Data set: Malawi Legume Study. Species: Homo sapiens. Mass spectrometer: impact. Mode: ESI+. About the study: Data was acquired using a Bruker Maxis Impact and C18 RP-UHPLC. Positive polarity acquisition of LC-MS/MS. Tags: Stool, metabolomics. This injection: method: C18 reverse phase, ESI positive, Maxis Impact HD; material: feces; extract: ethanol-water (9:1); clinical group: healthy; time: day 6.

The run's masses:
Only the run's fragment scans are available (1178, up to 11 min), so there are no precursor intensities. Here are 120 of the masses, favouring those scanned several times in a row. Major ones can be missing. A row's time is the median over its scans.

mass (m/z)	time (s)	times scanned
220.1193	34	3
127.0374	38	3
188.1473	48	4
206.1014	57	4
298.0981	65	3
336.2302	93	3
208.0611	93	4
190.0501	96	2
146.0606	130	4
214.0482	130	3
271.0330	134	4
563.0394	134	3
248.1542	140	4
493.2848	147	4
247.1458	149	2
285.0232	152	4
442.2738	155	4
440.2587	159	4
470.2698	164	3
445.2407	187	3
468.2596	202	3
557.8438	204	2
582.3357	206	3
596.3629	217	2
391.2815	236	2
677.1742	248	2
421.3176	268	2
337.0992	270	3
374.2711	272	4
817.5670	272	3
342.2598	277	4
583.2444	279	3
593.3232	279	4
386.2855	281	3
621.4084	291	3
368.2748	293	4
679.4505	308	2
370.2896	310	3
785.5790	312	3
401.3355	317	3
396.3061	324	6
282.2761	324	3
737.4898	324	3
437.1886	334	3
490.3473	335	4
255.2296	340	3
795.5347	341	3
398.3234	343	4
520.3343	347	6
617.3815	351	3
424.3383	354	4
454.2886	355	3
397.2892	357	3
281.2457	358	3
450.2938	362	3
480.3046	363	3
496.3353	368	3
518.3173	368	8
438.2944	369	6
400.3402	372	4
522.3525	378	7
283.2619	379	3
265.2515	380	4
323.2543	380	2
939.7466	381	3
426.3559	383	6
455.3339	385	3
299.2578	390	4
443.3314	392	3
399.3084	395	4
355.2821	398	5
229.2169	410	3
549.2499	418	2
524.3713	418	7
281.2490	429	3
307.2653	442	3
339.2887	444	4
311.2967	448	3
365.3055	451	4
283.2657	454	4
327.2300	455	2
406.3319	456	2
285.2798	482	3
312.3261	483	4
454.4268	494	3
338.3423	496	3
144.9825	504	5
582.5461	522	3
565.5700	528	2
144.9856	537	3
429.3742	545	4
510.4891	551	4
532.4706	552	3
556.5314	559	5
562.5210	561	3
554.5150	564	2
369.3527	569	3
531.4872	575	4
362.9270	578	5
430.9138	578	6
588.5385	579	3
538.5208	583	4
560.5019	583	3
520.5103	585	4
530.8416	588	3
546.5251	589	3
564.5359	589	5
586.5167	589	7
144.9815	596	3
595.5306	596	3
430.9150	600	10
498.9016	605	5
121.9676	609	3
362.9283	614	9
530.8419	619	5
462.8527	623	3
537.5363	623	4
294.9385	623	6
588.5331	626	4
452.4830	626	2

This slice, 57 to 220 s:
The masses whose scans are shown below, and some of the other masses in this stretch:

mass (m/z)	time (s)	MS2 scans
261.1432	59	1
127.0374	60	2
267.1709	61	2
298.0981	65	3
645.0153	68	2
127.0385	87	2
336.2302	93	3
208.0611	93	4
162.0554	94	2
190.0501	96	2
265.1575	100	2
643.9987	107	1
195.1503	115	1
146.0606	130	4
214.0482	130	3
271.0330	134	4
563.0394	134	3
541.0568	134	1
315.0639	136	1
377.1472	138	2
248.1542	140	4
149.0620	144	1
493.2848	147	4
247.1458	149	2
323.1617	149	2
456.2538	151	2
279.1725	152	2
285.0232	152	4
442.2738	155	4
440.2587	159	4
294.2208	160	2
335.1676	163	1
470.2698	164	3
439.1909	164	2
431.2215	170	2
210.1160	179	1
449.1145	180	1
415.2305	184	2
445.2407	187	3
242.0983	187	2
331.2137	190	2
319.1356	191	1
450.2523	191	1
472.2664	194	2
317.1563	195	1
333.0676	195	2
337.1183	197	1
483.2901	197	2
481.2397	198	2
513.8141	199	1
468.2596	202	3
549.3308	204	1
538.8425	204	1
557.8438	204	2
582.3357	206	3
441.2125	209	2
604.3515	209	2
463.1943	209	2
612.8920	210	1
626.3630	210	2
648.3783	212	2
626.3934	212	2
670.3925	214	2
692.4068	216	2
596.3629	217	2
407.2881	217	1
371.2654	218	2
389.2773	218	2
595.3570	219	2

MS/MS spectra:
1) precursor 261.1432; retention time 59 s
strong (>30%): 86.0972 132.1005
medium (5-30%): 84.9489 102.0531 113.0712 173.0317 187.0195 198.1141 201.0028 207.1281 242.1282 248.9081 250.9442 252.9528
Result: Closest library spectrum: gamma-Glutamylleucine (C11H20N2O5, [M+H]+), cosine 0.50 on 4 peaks; too weak to name it. Formula candidates: C11H21N2O5+, score 0.44. Losses from the precursor: C5H7NO3 to 132.1005. Small ions: 113.0712 C5H9N2O+, 86.0972 C5H12N+.

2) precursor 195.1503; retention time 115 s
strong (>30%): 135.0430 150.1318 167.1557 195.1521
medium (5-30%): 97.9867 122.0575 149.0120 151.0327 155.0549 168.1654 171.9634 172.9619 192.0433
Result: Ion formula C11H19N2O+; adduct and structure open. A better scan would help confirm this.

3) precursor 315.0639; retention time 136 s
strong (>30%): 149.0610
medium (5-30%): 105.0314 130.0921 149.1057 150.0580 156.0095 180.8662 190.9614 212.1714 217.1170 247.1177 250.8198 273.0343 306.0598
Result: Best ion formula, uncertain: C18H12NaO4+. Another ion of the same compound would help confirm this.

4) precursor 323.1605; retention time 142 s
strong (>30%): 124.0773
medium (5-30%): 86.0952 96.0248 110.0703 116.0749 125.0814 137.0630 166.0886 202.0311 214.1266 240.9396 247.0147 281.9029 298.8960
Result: Best ion formula, uncertain: C16H23N2O5+. A better scan would help confirm this. Some main peaks are unassigned, so the spectrum may be mixed.

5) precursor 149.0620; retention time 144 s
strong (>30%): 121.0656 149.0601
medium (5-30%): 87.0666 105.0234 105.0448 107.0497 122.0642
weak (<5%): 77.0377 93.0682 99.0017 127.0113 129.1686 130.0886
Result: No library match. No confident formula. Losses from the precursor: CO to 121.0656. Small ions: 121.0656 C8H9O+, 107.0497 C7H7O+.

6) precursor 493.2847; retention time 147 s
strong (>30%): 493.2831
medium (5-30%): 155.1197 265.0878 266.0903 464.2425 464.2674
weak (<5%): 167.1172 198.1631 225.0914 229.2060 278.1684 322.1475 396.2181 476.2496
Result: C28H37N4O4+; most likely C28H36N4O4 as [M+H]+. No structure assigned. A better scan would help confirm this. (p = 0.78).
Fragment ions: 493.2831 = precursor | 476.2496 = C28H34N3O4+ (NH3 lost) | 396.2181 = C24H30NO4+ (C4H7N3 lost) | 266.0903 = C15H12N3O2+ | 225.0914 = C15H13O2+ | 167.1172 = C9H15N2O+
Possible structures for C28H36N4O4 [M+H]+ (probability): O=C1C2c3cc(ccc3OC2c2ccc(O)cc2)C2CC(O)=NCCCN1CCCCNCCCN2, p=30% | O=C1CC2NCCCNCCCCN(CCCN1)C(=O)C1c3c(cccc32)OC1c1ccc(O)cc1, p=9% | O=C1CC2NCCCNCCCCN(CCCN1)C(=O)C=Cc1ccc(O)c(c1)Oc1ccc2cc1, p=4% | not listed, p=57%

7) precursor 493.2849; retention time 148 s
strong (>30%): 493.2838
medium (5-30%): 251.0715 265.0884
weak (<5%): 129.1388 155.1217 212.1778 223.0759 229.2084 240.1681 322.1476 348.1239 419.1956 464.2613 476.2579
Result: C28H37N4O4+; most likely C28H36N4O4 as [M+H]+. No structure assigned. A better scan would help confirm this. (p = 0.70).
Fragment ions: 493.2838 = precursor | 419.1956 = C25H27N2O4+ (C3H10N2 lost) | 348.1239 = C21H18NO4+ | 251.0715 = C16H11O3+ | 223.0759 = C15H11O2+ | 129.1388 = C7H17N2+
Possible structures for C28H36N4O4 [M+H]+ (probability): O=C1C2c3cc(ccc3OC2c2ccc(O)cc2)C2CC(O)=NCCCN1CCCCNCCCN2, p=26% | O=C1CC2NCCCNCCCCN(CCCN1)C(=O)C1c3c(cccc32)OC1c1ccc(O)cc1, p=8% | O=C1CC2NCCCNCCCCN(CCCN1)C(=O)C=Cc1ccc(O)c(c1)Oc1ccc2cc1, p=4% | not listed, p=62%

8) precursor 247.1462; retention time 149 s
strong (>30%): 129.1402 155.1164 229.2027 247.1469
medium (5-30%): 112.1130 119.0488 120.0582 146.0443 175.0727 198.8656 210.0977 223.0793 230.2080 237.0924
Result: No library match. No confident formula. Small ions: 112.1130 C7H14N+.

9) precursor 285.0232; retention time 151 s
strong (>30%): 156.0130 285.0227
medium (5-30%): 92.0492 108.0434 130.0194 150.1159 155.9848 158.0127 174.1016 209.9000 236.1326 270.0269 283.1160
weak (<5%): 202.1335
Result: Best ion formula, uncertain: C10H10ClN4O2S+.

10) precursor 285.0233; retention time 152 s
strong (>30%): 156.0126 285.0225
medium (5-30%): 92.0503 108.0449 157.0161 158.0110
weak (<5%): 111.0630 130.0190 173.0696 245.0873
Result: [M+H]+ of C10H9ClN4O2S, probably Sulfachloropyridazine, Nc1ccc(S(=O)(=O)Nc2ccc(Cl)nn2)cc1.

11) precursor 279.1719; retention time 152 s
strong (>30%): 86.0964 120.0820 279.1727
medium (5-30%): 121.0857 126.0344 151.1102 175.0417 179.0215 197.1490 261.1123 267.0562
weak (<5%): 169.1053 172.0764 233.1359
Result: C15H23N2O3+; most likely C15H22N2O3 as [M+H]+. No structure assigned.

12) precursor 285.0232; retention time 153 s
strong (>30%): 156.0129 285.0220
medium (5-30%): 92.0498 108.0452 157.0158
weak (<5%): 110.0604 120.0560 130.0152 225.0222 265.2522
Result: [M+H]+ of C10H9ClN4O2S, probably Sulfachloropyridazine, Nc1ccc(S(=O)(=O)Nc2ccc(Cl)nn2)cc1.

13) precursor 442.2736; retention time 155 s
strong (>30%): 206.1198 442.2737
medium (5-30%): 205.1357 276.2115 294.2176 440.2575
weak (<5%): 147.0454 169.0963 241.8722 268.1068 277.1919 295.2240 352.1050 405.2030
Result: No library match. Formula candidates: C22H40N3O4S+, score 0.35.

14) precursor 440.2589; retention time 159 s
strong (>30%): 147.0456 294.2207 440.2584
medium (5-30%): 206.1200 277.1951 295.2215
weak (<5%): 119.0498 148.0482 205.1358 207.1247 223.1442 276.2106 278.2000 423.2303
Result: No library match. Formula candidates: C22H38N3O4S+, score 0.40.

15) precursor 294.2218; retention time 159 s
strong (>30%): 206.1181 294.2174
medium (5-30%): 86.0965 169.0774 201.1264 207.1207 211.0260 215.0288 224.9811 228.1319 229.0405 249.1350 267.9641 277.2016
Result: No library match. No confident formula. Small ions: 86.0965 C5H12N+.

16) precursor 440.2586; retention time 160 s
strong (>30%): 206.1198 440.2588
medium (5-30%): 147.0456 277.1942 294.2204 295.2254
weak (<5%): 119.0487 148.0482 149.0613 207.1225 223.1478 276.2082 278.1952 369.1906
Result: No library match. Formula candidates: C22H38N3O4S+, score 0.56. If right, neutral C22H37N3O4S, [M+H]+. Assuming C22H38N3O4S+: assigned product ions: 206.1198 C9H20NO2S+, 119.0487 C8H7O+.

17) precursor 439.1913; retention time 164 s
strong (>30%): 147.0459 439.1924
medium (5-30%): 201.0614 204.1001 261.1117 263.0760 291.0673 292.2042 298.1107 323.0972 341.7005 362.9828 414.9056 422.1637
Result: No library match. No confident formula. Losses from the precursor: NH3 to 422.1637.

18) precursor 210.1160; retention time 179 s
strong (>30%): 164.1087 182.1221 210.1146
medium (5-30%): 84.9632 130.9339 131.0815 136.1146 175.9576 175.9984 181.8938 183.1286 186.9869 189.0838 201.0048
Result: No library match. No confident formula. Losses from the precursor: CH2O2 to 164.1087, C2H2O3 to 136.1146.

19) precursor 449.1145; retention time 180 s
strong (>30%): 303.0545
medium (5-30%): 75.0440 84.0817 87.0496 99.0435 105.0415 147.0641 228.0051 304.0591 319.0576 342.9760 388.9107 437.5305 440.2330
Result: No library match. No confident formula. Losses from the precursor: C6H10O4 to 303.0545. Small ions: 84.0817 C5H10N+, 75.0440 C3H7O2+.

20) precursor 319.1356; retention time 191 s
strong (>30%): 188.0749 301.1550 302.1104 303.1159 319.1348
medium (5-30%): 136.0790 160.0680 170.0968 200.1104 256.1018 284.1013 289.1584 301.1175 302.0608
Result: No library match. No confident formula.

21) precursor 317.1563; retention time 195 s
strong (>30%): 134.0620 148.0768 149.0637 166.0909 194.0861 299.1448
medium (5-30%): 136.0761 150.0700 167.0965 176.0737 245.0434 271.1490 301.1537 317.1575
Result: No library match. No confident formula. Losses from the precursor: H2O to 299.1448, CH2O2 to 271.1490. Small ions: 136.0761 C8H10NO+.

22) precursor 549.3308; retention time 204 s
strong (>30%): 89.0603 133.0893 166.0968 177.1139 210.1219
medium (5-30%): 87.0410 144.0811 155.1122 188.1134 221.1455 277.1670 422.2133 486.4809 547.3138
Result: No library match. No confident formula. Small ions: 144.0811 C10H10N+, 89.0603 C4H9O2+.

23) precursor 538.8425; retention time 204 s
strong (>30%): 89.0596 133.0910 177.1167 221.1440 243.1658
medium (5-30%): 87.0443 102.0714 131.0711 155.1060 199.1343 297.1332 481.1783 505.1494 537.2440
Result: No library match. No confident formula. Small ions: 89.0596 C4H9O2+, 87.0443 C4H7O2+.

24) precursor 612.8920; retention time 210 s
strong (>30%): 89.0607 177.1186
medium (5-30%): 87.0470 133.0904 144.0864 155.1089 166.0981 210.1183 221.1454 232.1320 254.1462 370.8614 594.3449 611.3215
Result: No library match. No confident formula. Small ions: 89.0607 C4H9O2+.

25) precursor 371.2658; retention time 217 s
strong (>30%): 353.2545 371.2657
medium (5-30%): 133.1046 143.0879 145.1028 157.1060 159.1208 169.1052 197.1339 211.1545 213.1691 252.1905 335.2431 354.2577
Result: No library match. Formula candidates: C18H35N4O4+, score 0.26. Losses from the precursor: H2O to 353.2545, 2 H2O to 335.2431.

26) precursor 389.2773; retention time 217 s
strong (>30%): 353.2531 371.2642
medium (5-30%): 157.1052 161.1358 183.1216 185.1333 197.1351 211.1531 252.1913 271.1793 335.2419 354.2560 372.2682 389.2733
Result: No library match. No confident formula. Losses from the precursor: H2O to 371.2642, 2 H2O to 353.2531.

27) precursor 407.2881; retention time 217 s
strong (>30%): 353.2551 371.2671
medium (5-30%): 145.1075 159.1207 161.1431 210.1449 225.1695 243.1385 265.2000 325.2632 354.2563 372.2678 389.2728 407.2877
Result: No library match. No confident formula. Losses from the precursor: 2 H2O to 371.2671, 3 H2O to 353.2551.

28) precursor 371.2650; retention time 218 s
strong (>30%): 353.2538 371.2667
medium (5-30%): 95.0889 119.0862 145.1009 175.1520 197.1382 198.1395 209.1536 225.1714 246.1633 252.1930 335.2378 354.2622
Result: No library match. Formula candidates: C18H35N4O4+, score 0.20. Losses from the precursor: H2O to 353.2538. Small ions: 145.1009 C11H13+, 119.0862 C9H11+.

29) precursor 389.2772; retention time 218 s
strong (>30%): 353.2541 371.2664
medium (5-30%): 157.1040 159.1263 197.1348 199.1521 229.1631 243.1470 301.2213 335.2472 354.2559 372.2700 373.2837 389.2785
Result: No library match. Formula candidates: C18H37N4O5+, score 0.10. Losses from the precursor: H2O to 371.2664, 2 H2O to 353.2541.

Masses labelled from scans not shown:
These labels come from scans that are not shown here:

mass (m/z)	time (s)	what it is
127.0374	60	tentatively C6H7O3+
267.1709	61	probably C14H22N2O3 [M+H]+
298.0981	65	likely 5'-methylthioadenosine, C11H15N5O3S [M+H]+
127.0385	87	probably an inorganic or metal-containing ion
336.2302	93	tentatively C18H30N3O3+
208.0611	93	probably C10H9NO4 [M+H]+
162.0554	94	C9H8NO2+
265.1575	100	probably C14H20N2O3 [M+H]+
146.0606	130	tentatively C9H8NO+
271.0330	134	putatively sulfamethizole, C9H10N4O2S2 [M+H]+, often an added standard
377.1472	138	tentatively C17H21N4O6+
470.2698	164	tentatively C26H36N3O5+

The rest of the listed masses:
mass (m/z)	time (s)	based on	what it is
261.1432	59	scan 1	unknown
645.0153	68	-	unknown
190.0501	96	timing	probably [M+H-H2O]+ of the molecule that gives 208.0611 (C10H9NO4)
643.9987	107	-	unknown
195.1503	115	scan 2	probably C11H19N2O+
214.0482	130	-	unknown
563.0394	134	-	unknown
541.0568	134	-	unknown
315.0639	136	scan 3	tentatively C18H12NaO4+
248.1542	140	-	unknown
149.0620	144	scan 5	unknown
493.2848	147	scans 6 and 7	probably C28H36N4O4 [M+H]+
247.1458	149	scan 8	unknown
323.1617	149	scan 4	tentatively C16H23N2O5+ (the spectrum may be mixed)
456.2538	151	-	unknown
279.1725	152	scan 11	probably C15H22N2O3 [M+H]+
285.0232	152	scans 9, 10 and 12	likely Sulfachloropyridazine, C10H9ClN4O2S [M+H]+, often an added standard
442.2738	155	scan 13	unknown
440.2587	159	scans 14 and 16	unknown
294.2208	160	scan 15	unknown
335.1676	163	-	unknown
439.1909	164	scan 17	unknown
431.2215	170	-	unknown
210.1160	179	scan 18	unknown
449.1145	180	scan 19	unknown
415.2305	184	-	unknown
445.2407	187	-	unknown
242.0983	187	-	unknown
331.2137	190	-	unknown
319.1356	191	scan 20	unknown
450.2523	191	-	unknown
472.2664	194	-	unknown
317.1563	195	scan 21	unknown
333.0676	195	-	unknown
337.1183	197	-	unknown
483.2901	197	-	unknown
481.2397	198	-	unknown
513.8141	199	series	probably an ethoxylated polymer, in a series 44.026 Da apart in neutral mass
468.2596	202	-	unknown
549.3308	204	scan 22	unknown
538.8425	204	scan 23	unknown
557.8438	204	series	probably an ethoxylated polymer, in a series 44.026 Da apart in neutral mass
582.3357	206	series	probably an ethoxylated polymer, in a series 44.026 Da apart in neutral mass
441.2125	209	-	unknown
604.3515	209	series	probably an ethoxylated polymer, in a series 44.026 Da apart in neutral mass
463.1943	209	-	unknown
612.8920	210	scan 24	unknown
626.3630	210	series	probably an ethoxylated polymer, in a series 44.026 Da apart in neutral mass
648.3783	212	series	probably an ethoxylated polymer, in a series 44.026 Da apart in neutral mass
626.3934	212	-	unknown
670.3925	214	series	probably an ethoxylated polymer, in a series 44.026 Da apart in neutral mass
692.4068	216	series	probably an ethoxylated polymer, in a series 44.026 Da apart in neutral mass
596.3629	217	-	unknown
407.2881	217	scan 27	unknown
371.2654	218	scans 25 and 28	unknown
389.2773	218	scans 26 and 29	unknown
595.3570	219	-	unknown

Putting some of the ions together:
- At 93 s, 2 masses probably come from one molecule, C10H9NO4: 208.0611 [M+H]+ and 190.0501 [M+H-H2O]+.